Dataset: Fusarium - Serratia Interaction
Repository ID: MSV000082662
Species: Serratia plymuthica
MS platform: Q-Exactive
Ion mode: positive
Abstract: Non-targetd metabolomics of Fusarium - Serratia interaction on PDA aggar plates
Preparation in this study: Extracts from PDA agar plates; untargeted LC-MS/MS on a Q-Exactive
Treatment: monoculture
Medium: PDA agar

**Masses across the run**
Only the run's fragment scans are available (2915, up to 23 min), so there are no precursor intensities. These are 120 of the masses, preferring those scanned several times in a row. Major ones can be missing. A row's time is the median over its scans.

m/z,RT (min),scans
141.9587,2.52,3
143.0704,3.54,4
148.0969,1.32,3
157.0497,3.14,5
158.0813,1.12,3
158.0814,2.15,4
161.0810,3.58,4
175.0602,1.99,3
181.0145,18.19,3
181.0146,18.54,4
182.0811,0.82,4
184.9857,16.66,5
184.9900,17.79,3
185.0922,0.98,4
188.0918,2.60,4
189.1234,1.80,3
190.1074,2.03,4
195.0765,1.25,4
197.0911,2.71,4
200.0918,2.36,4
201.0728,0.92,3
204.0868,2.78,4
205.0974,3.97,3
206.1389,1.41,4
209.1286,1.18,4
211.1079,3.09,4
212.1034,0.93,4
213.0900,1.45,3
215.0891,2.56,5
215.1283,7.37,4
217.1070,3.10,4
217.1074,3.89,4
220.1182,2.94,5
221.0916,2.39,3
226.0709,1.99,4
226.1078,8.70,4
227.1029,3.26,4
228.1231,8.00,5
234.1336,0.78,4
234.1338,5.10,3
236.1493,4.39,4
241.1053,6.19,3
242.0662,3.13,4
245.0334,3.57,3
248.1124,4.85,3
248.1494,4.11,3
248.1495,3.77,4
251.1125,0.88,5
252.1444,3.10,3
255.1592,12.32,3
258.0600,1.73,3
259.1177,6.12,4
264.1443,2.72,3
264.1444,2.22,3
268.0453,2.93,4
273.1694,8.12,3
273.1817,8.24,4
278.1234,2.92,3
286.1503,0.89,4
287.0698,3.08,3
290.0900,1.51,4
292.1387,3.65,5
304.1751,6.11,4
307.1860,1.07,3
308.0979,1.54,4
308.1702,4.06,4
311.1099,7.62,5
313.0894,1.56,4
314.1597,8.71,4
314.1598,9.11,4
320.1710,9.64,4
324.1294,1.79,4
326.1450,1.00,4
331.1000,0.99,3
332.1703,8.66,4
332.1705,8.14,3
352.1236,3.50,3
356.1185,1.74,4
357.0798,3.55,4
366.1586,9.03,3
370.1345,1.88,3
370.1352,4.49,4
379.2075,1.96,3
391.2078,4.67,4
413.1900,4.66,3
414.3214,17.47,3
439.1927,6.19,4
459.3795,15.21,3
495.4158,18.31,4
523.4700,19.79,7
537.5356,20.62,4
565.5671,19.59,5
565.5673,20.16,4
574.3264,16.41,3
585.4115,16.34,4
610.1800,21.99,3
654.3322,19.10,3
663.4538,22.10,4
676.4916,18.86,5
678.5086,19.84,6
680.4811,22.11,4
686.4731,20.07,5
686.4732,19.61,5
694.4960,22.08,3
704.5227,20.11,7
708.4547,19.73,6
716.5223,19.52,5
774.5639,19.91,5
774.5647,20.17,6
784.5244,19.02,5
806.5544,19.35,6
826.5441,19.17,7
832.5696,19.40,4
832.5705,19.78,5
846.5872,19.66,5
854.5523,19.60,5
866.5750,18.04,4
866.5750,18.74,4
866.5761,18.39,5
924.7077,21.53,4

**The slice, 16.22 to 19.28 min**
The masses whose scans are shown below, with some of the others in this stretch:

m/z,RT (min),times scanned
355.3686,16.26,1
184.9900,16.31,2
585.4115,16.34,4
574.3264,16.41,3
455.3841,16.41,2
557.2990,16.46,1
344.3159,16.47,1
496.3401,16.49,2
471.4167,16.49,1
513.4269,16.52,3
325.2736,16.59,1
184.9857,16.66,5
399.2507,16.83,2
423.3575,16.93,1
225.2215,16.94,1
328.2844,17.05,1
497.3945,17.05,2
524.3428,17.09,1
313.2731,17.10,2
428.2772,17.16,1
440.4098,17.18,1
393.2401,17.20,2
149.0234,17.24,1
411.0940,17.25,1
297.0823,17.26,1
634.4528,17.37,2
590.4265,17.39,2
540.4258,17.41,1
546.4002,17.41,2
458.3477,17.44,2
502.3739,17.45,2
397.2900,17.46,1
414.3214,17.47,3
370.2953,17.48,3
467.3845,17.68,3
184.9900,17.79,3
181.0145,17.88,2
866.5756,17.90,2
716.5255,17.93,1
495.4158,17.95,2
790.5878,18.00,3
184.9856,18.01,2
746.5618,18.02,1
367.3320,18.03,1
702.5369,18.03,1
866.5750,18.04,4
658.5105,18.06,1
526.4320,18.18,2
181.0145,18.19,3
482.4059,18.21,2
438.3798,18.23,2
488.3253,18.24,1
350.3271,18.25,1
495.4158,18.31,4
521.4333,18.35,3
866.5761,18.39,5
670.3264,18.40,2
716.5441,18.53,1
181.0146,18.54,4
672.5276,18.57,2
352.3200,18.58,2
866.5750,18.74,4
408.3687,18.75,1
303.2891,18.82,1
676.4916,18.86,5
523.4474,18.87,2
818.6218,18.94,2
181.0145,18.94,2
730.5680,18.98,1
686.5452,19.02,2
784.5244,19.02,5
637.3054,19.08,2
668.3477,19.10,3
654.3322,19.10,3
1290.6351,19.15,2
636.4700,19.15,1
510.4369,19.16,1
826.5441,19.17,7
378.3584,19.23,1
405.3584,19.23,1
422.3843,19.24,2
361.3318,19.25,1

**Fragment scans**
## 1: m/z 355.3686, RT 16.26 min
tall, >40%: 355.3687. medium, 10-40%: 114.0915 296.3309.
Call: Likely formula C22H46N2O ([M+H]+, ion C22H47N2O+).
Peak assignments:
  m/z 114.0915 C6H12NO+
  m/z 296.3309 C20H42N+ (loss of C2H5NO)
  m/z 355.3687 precursor
Chance of each structure for C22H46N2O [M+H]+:
  15% N-[18-(dimethylamino)octadecyl]acetamide, CC(=O)NCCCCCCCCCCCCCCCCCCN(C)C
  85% not listed

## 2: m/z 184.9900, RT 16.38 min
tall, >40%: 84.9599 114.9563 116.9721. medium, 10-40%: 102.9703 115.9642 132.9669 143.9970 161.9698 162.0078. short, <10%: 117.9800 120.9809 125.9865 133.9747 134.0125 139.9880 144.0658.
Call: Likely inorganic or metal-containing ion.

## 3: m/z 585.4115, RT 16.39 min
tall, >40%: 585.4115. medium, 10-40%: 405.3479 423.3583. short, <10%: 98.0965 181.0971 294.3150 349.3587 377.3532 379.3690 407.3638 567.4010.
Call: Neutral losses: H2O to 567.4010, C6H10O5 to 423.3583, C6H12O6 to 405.3479. Formula candidates: C31H57N2O8+, score 0.86. Top candidate: [M+H]+ of C31H56N2O8. If C31H57N2O8+: fragments: 567.4010 C31H55N2O7+, 423.3583 C25H47N2O3+, 407.3638 C25H47N2O2+, 405.3479 C25H45N2O2+, 377.3532 C24H45N2O+, 349.3587 C23H45N2+, 294.3150 C20H40N+, 181.0971 C9H13N2O2+, 98.0965 C6H12N+. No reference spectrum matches.

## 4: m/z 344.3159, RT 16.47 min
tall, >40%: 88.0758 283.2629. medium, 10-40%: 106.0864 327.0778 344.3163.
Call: Tentatively N,N-bis(2-hydroxyethyl)hexadecanamide, CCCCCCCCCCCCCCCC(=O)N(CCO)CCO or a related isomer (C20H41NO3, [M+H]+). Class: Fatty Acyls.
Peak assignments:
  m/z 88.0758 C4H10NO+
  m/z 106.0864 C4H12NO2+
  m/z 283.2629 C18H35O2+ (loss of C2H7NO)
  m/z 344.3163 precursor

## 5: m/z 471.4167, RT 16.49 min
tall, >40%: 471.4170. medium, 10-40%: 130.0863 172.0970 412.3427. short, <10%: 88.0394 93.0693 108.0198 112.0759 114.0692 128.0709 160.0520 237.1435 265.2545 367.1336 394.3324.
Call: Neutral losses: C3H9N to 412.3427. Fragments with one fitting formula: 172.0970 C8H14NO3+, 130.0863 C6H12NO2+, 128.0709 C6H10NO2+, 112.0759 C6H10NO+, 88.0394 C3H6NO2+. Formula candidates: C27H55N2O4+, score 0.49. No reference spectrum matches.

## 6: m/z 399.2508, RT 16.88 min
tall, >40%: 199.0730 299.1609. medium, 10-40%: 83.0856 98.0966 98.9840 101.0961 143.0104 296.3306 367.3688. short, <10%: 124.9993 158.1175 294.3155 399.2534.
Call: Likely Tri(butoxyethyl)phosphate, CCCCOCCOP(=O)(OCCOCCCC)OCCOCCCC (C18H39O7P, [M+H]+). Class: Organic phosphoric acids and derivatives.
Peak assignments:
  m/z 83.0856 C6H11+
  m/z 98.9840 H4O4P+
  m/z 101.0961 C6H13O+ (piece *CCOCCCC)
  m/z 124.9993 C2H6O4P+
  m/z 143.0104 C2H8O5P+
  m/z 199.0730 C6H16O5P+
  m/z 299.1609 C12H28O6P+ (piece *OP(=O)(OCCOCCCC)OCCOCCCC)
  m/z 399.2534 precursor
Chance of each structure for C18H39O7P [M+H]+:
  87% Tri(butoxyethyl)phosphate, CCCCOCCOP(=O)(OCCOCCCC)OCCOCCCC
  13% not listed

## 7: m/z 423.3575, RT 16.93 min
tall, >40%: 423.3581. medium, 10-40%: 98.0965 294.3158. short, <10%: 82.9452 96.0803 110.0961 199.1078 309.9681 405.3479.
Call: Ion formula probably C25H47N2O3+.
Peak assignments:
  m/z 96.0803 C6H10N+
  m/z 98.0965 C6H12N+
  m/z 110.0961 C7H12N+
  m/z 199.1078 C9H15N2O3+
  m/z 294.3158 C20H40N+
  m/z 405.3479 C25H45N2O2+ (loss of H2O)
  m/z 423.3581 precursor

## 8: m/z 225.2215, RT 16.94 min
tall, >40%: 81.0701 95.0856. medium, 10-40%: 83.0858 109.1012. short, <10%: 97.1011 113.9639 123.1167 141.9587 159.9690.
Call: The ion is C15H29O+.
Peak assignments:
  m/z 81.0701 C6H9+
  m/z 83.0858 C6H11+
  m/z 95.0856 C7H11+
  m/z 97.1011 C7H13+
  m/z 109.1012 C8H13+
  m/z 123.1167 C9H15+

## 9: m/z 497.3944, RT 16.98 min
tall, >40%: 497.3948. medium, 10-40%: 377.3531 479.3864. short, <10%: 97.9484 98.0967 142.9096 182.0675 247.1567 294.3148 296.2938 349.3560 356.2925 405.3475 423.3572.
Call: Level 4: C28H52N2O5 | [M+H]+.
Peak assignments:
  m/z 98.0967 C6H12N+
  m/z 294.3148 C20H40N+
  m/z 296.2938 C19H38NO+
  m/z 377.3531 C24H45N2O+
  m/z 405.3475 C25H45N2O2+ (loss of C3H8O3)
  m/z 423.3572 C25H47N2O3+ (loss of C3H6O2)
  m/z 479.3864 C28H51N2O4+ (loss of H2O)
  m/z 497.3948 precursor

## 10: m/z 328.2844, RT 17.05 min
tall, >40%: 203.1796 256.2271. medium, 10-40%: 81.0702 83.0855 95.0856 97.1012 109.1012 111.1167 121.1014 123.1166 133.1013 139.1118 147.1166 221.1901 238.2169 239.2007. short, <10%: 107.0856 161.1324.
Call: The ion is C19H38NO3+.
Peak assignments:
  m/z 81.0702 C6H9+
  m/z 83.0855 C6H11+
  m/z 95.0856 C7H11+
  m/z 97.1012 C7H13+
  m/z 107.0856 C8H11+
  m/z 109.1012 C8H13+
  m/z 111.1167 C8H15+
  m/z 121.1014 C9H13+
  m/z 123.1166 C9H15+
  m/z 133.1013 C10H13+
  m/z 139.1118 C9H15O+
  m/z 147.1166 C11H15+
  m/z 161.1324 C12H17+
  m/z 238.2169 C15H28NO+ (loss of C4H10O2)
  m/z 239.2007 C15H27O2+ (loss of C4H11NO)
  m/z 256.2271 C15H30NO2+ (loss of C4H8O)

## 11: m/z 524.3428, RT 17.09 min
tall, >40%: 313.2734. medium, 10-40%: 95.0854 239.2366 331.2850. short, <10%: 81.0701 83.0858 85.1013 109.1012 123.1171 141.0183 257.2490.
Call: Likely formula C25H46O10 ([M+NH4]+, ion C25H50NO10+). Class: Fatty Acyls.
Peak assignments:
  m/z 81.0701 C6H9+
  m/z 83.0858 C6H11+
  m/z 85.1013 C6H13+
  m/z 95.0854 C7H11+
  m/z 109.1012 C8H13+
  m/z 123.1171 C9H15+
  m/z 141.0183 C6H5O4+
  m/z 239.2366 C16H31O+
  m/z 313.2734 C19H37O3+
  m/z 331.2850 C19H39O4+
Chance of each structure for C25H46O10 [M+NH4]+:
  15% CCCCCCCCCCCCCCCC(=O)OCC(O)COC1OC(C(=O)O)C(O)C(O)C1O (in silico)
  5% CCCCCCCCCCCCCCCC(=O)OCC(CO)OC1OC(C(=O)O)C(O)C(O)C1O (in silico)
  80% not listed

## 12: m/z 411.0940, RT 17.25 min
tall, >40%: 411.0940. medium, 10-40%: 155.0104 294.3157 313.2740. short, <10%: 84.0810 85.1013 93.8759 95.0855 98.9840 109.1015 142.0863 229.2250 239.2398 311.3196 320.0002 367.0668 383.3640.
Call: Fragments with one fitting formula: 109.1015 C8H13+, 95.0855 C7H11+, 85.1013 C6H13+, 84.0810 C5H10N+. No confident formula. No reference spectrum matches.

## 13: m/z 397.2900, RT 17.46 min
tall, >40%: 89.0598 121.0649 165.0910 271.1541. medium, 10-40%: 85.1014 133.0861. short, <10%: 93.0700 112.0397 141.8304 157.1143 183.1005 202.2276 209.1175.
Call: Fragments with one fitting formula: 133.0861 C6H13O3+, 121.0649 C8H9O+, 93.0700 C7H9+, 89.0598 C4H9O2+, 85.1014 C6H13+. Possible markers: 133.0861 (polyethylene glycol unit), 89.0598 (polyethylene glycol unit). Formula candidates: C18H41N2O7+, score 0.08. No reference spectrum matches.

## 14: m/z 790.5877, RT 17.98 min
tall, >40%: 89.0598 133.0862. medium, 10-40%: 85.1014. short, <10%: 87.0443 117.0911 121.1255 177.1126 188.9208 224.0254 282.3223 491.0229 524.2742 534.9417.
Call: Ion formula probably C39H84NO14+.
Peak assignments:
  m/z 85.1014 C6H13+
  m/z 87.0443 C4H7O2+
  m/z 89.0598 C4H9O2+
  m/z 117.0911 C6H13O2+
  m/z 133.0862 C6H13O3+
  m/z 177.1126 C8H17O4+
Chance of each structure for C39H80O14 [M+NH4]+:
  47% CCCCCCCCCCCCCOCCOCCOCCOCCOCCOCCOCCOCCOCCOCCOCCOCCOCCO
  53% not listed

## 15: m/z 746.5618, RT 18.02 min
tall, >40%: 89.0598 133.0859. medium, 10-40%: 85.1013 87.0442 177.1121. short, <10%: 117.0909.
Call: Tentatively CCCCCCCCCCCCCOCCOCCOCCOCCOCCOCCOCCOCCOCCOCCOCCOCCO or a related isomer (C37H76O13, [M+NH4]+).
Peak assignments:
  m/z 85.1013 C6H13+
  m/z 87.0442 C4H7O2+
  m/z 89.0598 C4H9O2+
  m/z 117.0909 C6H13O2+
  m/z 133.0859 C6H13O3+
  m/z 177.1121 C8H17O4+
Chance of each structure for C37H76O13 [M+NH4]+:
  37% CCCCCCCCCCCCCOCCOCCOCCOCCOCCOCCOCCOCCOCCOCCOCCOCCO
  4% CC(C)CCCCCCCCCCOCCOCCOCCOCCOCCOCCOCCOCCOCCOCCOCCOCCO
  59% not listed

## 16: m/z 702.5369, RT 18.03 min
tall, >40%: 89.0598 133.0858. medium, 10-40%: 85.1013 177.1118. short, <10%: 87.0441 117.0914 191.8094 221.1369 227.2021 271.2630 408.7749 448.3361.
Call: Likely formula C35H72O12 ([M+NH4]+, ion C35H76NO12+).
Peak assignments:
  m/z 85.1013 C6H13+
  m/z 87.0441 C4H7O2+
  m/z 89.0598 C4H9O2+
  m/z 133.0858 C6H13O3+
  m/z 177.1118 C8H17O4+
  m/z 271.2630 C17H35O2+
Chance of each structure for C35H72O12 [M+NH4]+:
  47% CCCCCCCCCCCCCOCCOCCOCCOCCOCCOCCOCCOCCOCCOCCOCCO
  4% CC(C)CCCCCCCCCCOCCOCCOCCOCCOCCOCCOCCOCCOCCOCCOCCO
  49% not listed

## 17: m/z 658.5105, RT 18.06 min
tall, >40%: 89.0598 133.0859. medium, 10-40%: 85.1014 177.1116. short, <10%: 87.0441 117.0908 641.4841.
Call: Tentatively C13-Alcohol-10-ethoxylate, CCCCCCCCCCCCCOCCOCCOCCOCCOCCOCCOCCOCCOCCOCCO or a related isomer (C33H68O11, [M+NH4]+). Class: Organooxygen compounds.
Peak assignments:
  m/z 85.1014 C6H13+
  m/z 87.0441 C4H7O2+
  m/z 89.0598 C4H9O2+
  m/z 117.0908 C6H13O2+
  m/z 133.0859 C6H13O3+
  m/z 177.1116 C8H17O4+
  m/z 641.4841 C33H69O11+ (loss of NH3)
Chance of each structure for C33H68O11 [M+NH4]+:
  41% C13-Alcohol-10-ethoxylate, CCCCCCCCCCCCCOCCOCCOCCOCCOCCOCCOCCOCCOCCOCCO
  5% CC(C)CCCCCCCCCCOCCOCCOCCOCCOCCOCCOCCOCCOCCOCCO
  54% not listed

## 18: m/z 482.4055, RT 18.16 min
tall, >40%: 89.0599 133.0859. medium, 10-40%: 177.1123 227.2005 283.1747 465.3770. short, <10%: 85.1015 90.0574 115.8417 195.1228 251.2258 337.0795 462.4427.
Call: Likely formula C25H52O7 ([M+NH4]+, ion C25H56NO7+). Class: Organooxygen compounds.
Peak assignments:
  m/z 85.1015 C6H13+
  m/z 195.1228 C8H19O5+
  m/z 227.2005 C14H27O2+
  m/z 283.1747 C12H27O7+
  m/z 465.3770 C25H53O7+ (loss of NH3)
Chance of each structure for C25H52O7 [M+NH4]+:
  28% CCCCCCCCCCCCCOCCOCCOCCOCCOCCOCCO
  6% CCCCCCCCCCCC(C)OCCOCCOCCOCCOCCOCCO (in silico)
  66% not listed

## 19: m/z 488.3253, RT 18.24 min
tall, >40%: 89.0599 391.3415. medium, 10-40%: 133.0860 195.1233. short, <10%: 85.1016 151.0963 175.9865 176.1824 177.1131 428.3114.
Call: [M+NH4]+ of C22H46O8S; probably CCCCCCCCCCCCCCOCCOCCOCCOCCOS(=O)(=O)O or a near isomer. Class: Organic sulfuric acids and derivatives.
Peak assignments:
  m/z 85.1016 C6H13+
  m/z 89.0599 C4H9O2+
  m/z 133.0860 C6H13O3+
  m/z 151.0963 C6H15O4+
  m/z 175.9865 CH6NO7S+
  m/z 177.1131 C8H17O4+
  m/z 195.1233 C8H19O5+
  m/z 391.3415 C22H47O5+ (loss of H3NO3S)

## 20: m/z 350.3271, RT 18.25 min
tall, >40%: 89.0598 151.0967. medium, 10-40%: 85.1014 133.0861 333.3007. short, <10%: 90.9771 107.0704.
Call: Tentatively 2-[2-(2-tridecoxyethoxy)ethoxy]ethanol, CCCCCCCCCCCCCOCCOCCOCCO or a related isomer (C19H40O4, [M+NH4]+). Class: Organooxygen compounds.
Peak assignments:
  m/z 85.1014 C6H13+
  m/z 107.0704 C4H11O3+
  m/z 151.0967 C6H15O4+
  m/z 333.3007 C19H41O4+ (loss of NH3)

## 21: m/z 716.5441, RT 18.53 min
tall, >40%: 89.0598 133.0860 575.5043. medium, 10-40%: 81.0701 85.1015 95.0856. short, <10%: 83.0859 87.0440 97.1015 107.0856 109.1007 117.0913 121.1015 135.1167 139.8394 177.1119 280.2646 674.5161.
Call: Fragments with one fitting formula: 135.1167 C10H15+, 133.0860 C6H13O3+, 121.1015 C9H13+, 117.0913 C6H13O2+, 109.1007 C8H13+, 107.0856 C8H11+, 97.1015 C7H13+, 95.0856 C7H11+, 89.0598 C4H9O2+, 87.0440 C4H7O2+, 85.1015 C6H13+, 83.0859 C6H11+, 81.0701 C6H9+. Possible markers: 133.0860 (polyethylene glycol unit), 89.0598 (polyethylene glycol unit). Formula candidates: C36H79NO10P+, score 0.09. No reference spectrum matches.

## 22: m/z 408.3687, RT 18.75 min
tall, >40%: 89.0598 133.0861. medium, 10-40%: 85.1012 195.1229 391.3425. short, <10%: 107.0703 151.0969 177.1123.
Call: Tentatively 2-[2-[2-(2-tetradecoxyethoxy)ethoxy]ethoxy]ethanol, CCCCCCCCCCCCCCOCCOCCOCCOCCO or a related isomer (C22H46O5, [M+NH4]+). Class: Organooxygen compounds.
Peak assignments:
  m/z 85.1012 C6H13+
  m/z 107.0703 C4H11O3+
  m/z 151.0969 C6H15O4+
  m/z 195.1229 C8H19O5+
  m/z 391.3425 C22H47O5+ (loss of NH3)

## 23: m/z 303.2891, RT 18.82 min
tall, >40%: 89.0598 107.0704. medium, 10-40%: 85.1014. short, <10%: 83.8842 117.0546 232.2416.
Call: Tentatively 2-(2-tetradecoxyethoxy)ethanol, CCCCCCCCCCCCCCOCCOCCO or a related isomer (C18H38O3, [M+H]+).
Peak assignments:
  m/z 85.1014 C6H13+
  m/z 107.0704 C4H11O3+

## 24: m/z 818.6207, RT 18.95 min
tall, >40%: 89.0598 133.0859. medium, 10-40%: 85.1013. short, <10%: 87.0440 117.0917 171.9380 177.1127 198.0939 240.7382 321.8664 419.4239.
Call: Likely formula C41H84O14 ([M+NH4]+, ion C41H88NO14+).
Peak assignments:
  m/z 85.1013 C6H13+
  m/z 87.0440 C4H7O2+
  m/z 89.0598 C4H9O2+
  m/z 117.0917 C6H13O2+
  m/z 133.0859 C6H13O3+
  m/z 177.1127 C8H17O4+
  m/z 419.4239 C29H55O+
Chance of each structure for C41H84O14 [M+NH4]+:
  50% CCCCCCCCCCCCCCCOCCOCCOCCOCCOCCOCCOCCOCCOCCOCCOCCOCCOCCO
  50% not listed

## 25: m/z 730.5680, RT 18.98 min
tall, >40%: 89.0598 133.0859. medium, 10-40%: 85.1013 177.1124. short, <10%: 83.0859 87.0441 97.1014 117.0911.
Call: Tentatively CCCCCCCCCCCCCCCOCCOCCOCCOCCOCCOCCOCCOCCOCCOCCOCCO or a related isomer (C37H76O12, [M+NH4]+). Class: Organooxygen compounds.
Peak assignments:
  m/z 85.1013 C6H13+
  m/z 87.0441 C4H7O2+
  m/z 89.0598 C4H9O2+
  m/z 97.1014 C7H13+
  m/z 117.0911 C6H13O2+
  m/z 133.0859 C6H13O3+
  m/z 177.1124 C8H17O4+
Chance of each structure for C37H76O12 [M+NH4]+:
  41% CCCCCCCCCCCCCCCOCCOCCOCCOCCOCCOCCOCCOCCOCCOCCOCCO
  59% not listed

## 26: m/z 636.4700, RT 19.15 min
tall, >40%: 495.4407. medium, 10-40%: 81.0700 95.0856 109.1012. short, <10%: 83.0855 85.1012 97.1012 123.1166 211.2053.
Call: Fragments with one fitting formula: 109.1012 C8H13+, 97.1012 C7H13+, 95.0856 C7H11+, 85.1012 C6H13+, 83.0855 C6H11+, 81.0700 C6H9+. Formula candidates: C33H66NO10+, score 0.33. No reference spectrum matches.

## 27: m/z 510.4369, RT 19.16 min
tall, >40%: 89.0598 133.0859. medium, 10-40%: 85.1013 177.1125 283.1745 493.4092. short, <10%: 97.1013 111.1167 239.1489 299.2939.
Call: Tentatively CCCCCCCCCCCCCCCOCCOCCOCCOCCOCCOCCO or a related isomer (C27H56O7, [M+NH4]+). Class: Organooxygen compounds.
Peak assignments:
  m/z 85.1013 C6H13+
  m/z 97.1013 C7H13+
  m/z 111.1167 C8H15+
  m/z 283.1745 C12H27O7+
  m/z 493.4092 C27H57O7+ (loss of NH3)

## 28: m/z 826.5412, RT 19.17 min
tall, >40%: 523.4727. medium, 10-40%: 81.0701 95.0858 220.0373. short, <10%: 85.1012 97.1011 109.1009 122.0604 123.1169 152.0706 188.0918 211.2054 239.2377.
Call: Tentatively CCCCCCCCCCCCCC(=O)OCC(COP(=O)(O)OCC(COC(=O)CCO)OC(=O)CCC)OC(=O)CCCCCCCCCCCCC or a related isomer (C41H77O13P, [M+NH4]+).
Peak assignments:
  m/z 81.0701 C6H9+
  m/z 85.1012 C6H13+
  m/z 95.0858 C7H11+
  m/z 109.1009 C8H13+
  m/z 123.1169 C9H15+
  m/z 188.0918 C8H14NO4+
  m/z 220.0373 C7H11NO5P+
  m/z 523.4727 C33H63O4+

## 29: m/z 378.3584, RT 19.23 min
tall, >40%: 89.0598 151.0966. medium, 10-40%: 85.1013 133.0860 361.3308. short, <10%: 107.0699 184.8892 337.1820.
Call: Tentatively 2-[2-(2-pentadecoxyethoxy)ethoxy]ethanol, CCCCCCCCCCCCCCCOCCOCCOCCO or a related isomer (C21H44O4, [M+NH4]+). Class: Organooxygen compounds.
Peak assignments:
  m/z 85.1013 C6H13+
  m/z 151.0966 C6H15O4+
  m/z 361.3308 C21H45O4+ (loss of NH3)

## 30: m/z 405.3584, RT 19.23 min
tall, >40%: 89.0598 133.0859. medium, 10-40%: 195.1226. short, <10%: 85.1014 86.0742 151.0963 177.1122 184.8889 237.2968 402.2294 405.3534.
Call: Tentatively 2-[2-[2-(2-pentadecoxyethoxy)ethoxy]ethoxy]ethanol, CCCCCCCCCCCCCCCOCCOCCOCCOCCO or a related isomer (C23H48O5, [M+H]+). Class: Organooxygen compounds.
Peak assignments:
  m/z 85.1014 C6H13+
  m/z 151.0963 C6H15O4+
  m/z 195.1226 C8H19O5+
  m/z 405.3534 precursor

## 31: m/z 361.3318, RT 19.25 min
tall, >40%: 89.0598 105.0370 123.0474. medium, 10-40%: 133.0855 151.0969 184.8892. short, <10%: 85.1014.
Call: Elutes with scan 29, and together they fit one molecule, C21H44O4, as [M+NH4]+ there and [M+H]+ here. The ion is then C21H45O4+.

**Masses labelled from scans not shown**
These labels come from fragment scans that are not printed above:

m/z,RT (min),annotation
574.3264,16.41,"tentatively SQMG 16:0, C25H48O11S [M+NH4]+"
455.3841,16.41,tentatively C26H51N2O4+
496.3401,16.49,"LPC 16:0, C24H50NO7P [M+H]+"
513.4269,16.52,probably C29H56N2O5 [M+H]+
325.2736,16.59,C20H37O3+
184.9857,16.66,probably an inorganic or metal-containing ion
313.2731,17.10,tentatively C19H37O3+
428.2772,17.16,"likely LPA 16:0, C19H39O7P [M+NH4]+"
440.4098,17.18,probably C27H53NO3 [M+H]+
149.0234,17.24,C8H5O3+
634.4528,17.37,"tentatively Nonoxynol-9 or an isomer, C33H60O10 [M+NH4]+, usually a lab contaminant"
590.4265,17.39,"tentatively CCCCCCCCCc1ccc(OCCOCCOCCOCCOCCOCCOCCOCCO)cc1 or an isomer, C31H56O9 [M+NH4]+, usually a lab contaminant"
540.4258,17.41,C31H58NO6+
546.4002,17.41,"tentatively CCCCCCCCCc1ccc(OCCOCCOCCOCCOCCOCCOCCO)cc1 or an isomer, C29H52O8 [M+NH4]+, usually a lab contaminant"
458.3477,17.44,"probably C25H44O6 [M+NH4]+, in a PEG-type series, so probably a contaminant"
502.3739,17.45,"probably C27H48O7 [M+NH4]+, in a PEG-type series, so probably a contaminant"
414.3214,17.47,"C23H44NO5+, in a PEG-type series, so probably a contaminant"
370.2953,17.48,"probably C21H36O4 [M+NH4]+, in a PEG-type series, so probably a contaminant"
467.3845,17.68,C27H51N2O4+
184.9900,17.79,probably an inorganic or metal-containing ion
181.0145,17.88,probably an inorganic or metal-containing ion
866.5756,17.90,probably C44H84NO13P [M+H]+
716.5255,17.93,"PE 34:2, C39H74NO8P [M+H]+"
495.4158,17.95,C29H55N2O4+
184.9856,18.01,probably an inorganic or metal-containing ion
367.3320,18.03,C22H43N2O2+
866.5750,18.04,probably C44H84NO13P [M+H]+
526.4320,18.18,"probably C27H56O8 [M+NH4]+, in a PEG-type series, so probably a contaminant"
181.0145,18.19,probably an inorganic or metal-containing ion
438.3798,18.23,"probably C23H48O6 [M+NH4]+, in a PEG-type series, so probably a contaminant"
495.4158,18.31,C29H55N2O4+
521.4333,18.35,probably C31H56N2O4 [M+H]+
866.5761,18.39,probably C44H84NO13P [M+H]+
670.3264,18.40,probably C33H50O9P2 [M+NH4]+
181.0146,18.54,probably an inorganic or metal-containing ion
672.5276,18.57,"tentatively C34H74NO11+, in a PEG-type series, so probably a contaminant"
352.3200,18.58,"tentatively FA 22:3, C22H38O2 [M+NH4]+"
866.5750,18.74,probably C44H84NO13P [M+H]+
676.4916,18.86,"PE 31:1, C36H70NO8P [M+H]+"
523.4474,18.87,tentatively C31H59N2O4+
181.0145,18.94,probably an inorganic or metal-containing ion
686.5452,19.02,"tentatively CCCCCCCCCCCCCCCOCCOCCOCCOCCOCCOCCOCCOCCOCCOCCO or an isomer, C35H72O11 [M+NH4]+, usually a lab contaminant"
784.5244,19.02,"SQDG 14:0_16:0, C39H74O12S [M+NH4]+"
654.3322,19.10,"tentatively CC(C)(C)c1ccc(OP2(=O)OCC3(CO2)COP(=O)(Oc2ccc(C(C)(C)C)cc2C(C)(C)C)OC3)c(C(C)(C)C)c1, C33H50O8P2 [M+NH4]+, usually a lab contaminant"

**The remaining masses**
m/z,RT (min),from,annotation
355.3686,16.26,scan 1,probably C22H46N2O [M+H]+
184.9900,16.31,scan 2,probably an inorganic or metal-containing ion
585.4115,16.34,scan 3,unlabelled
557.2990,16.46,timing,probably [M+H]+ of the molecule that gives 574.3264 (tentatively SQMG 16:0)
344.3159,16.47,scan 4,"tentatively N,N-bis(2-hydroxyethyl)hexadecanamide or an isomer, C20H41NO3 [M+H]+, usually a lab contaminant"
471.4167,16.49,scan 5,unlabelled
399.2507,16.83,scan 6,"likely Tri(butoxyethyl)phosphate, C18H39O7P [M+H]+, usually a lab contaminant"
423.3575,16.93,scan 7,tentatively C25H47N2O3+
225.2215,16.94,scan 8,C15H29O+
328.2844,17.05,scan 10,C19H38NO3+
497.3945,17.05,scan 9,probably C28H52N2O5 [M+H]+
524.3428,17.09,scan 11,probably C25H46O10 [M+NH4]+
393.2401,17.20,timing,probably [M+H-H2O]+ of the molecule that gives 428.2772 (likely LPA 16:0)
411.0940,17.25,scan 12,unlabelled
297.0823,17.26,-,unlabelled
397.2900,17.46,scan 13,unlabelled
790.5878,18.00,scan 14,tentatively C39H84NO14+
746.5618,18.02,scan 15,"tentatively CCCCCCCCCCCCCOCCOCCOCCOCCOCCOCCOCCOCCOCCOCCOCCOCCO or an isomer, C37H76O13 [M+NH4]+, usually a lab contaminant"
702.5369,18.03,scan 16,probably C35H72O12 [M+NH4]+
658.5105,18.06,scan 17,"tentatively C13-Alcohol-10-ethoxylate or an isomer, C33H68O11 [M+NH4]+, usually a lab contaminant"
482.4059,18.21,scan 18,"probably C25H52O7 [M+NH4]+, in a PEG-type series, so probably a contaminant"
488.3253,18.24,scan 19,"likely CCCCCCCCCCCCCCOCCOCCOCCOCCOS(=O)(=O)O or an isomer, C22H46O8S [M+NH4]+, usually a lab contaminant"
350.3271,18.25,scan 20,"tentatively 2-[2-(2-tridecoxyethoxy)ethoxy]ethanol or an isomer, C19H40O4 [M+NH4]+, usually a lab contaminant"
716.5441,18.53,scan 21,unlabelled
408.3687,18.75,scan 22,"tentatively 2-[2-[2-(2-tetradecoxyethoxy)ethoxy]ethoxy]ethanol or an isomer, C22H46O5 [M+NH4]+, usually a lab contaminant"
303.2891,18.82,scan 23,"tentatively 2-(2-tetradecoxyethoxy)ethanol or an isomer, C18H38O3 [M+H]+, usually a lab contaminant"
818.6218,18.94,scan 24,probably C41H84O14 [M+NH4]+
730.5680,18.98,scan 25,"tentatively CCCCCCCCCCCCCCCOCCOCCOCCOCCOCCOCCOCCOCCOCCOCCOCCO or an isomer, C37H76O12 [M+NH4]+, usually a lab contaminant"
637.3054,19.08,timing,"probably [M+H]+ of the molecule that gives 654.3322 (C33H50O8P2), usually a lab contaminant"
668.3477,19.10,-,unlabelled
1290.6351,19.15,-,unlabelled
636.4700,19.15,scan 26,unlabelled
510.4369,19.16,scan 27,"tentatively CCCCCCCCCCCCCCCOCCOCCOCCOCCOCCOCCO or an isomer, C27H56O7 [M+NH4]+, usually a lab contaminant"
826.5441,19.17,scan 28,"tentatively CCCCCCCCCCCCCC(=O)OCC(COP(=O)(O)OCC(COC(=O)CCO)OC(=O)CCC)OC(=O)CCCCCCCCCCCCC or an isomer, C41H77O13P [M+NH4]+"
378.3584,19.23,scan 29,"tentatively 2-[2-(2-pentadecoxyethoxy)ethoxy]ethanol or an isomer, C21H44O4 [M+NH4]+, usually a lab contaminant"
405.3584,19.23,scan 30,"tentatively 2-[2-[2-(2-pentadecoxyethoxy)ethoxy]ethoxy]ethanol or an isomer, C23H48O5 [M+H]+, usually a lab contaminant"
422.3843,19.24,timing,"probably [M+NH4]+ of the molecule that gives 405.3584 (C23H48O5), usually a lab contaminant"
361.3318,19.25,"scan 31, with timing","probably [M+H]+ of the molecule that gives 378.3584 (tentatively 2-[2-(2-pentadecoxyethoxy)ethoxy]ethanol or an isomer), usually a lab contaminant"

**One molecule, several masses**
- At 16.41 min, 2 masses probably come from one molecule, tentatively SQMG 16:0 (C25H48O11S): 574.3264 [M+NH4]+ and 557.2990 [M+H]+.
- At 17.16 min, 2 masses probably come from one molecule, likely LPA 16:0 (C19H39O7P): 428.2772 [M+NH4]+ and 393.2401 [M+H-H2O]+.
- At 19.10 min, 2 masses probably come from one molecule, tentatively CC(C)(C)c1ccc(OP2(=O)OCC3(CO2)COP(=O)(Oc2ccc(C(C)(C)C)cc2C(C)(C)C)OC3)c(C(C)(C)C)c1 (C33H50O8P2), usually a lab contaminant: 654.3322 [M+NH4]+ and 637.3054 [M+H]+.
- At 19.23 min, 2 masses probably come from one molecule, tentatively 2-[2-(2-pentadecoxyethoxy)ethoxy]ethanol or an isomer (C21H44O4), usually a lab contaminant: 378.3584 [M+NH4]+ and 361.3318 [M+H]+.
- At 19.23 min, 2 masses probably come from one molecule, tentatively 2-[2-[2-(2-pentadecoxyethoxy)ethoxy]ethoxy]ethanol or an isomer (C23H48O5), usually a lab contaminant: 405.3584 [M+H]+ and 422.3843 [M+NH4]+.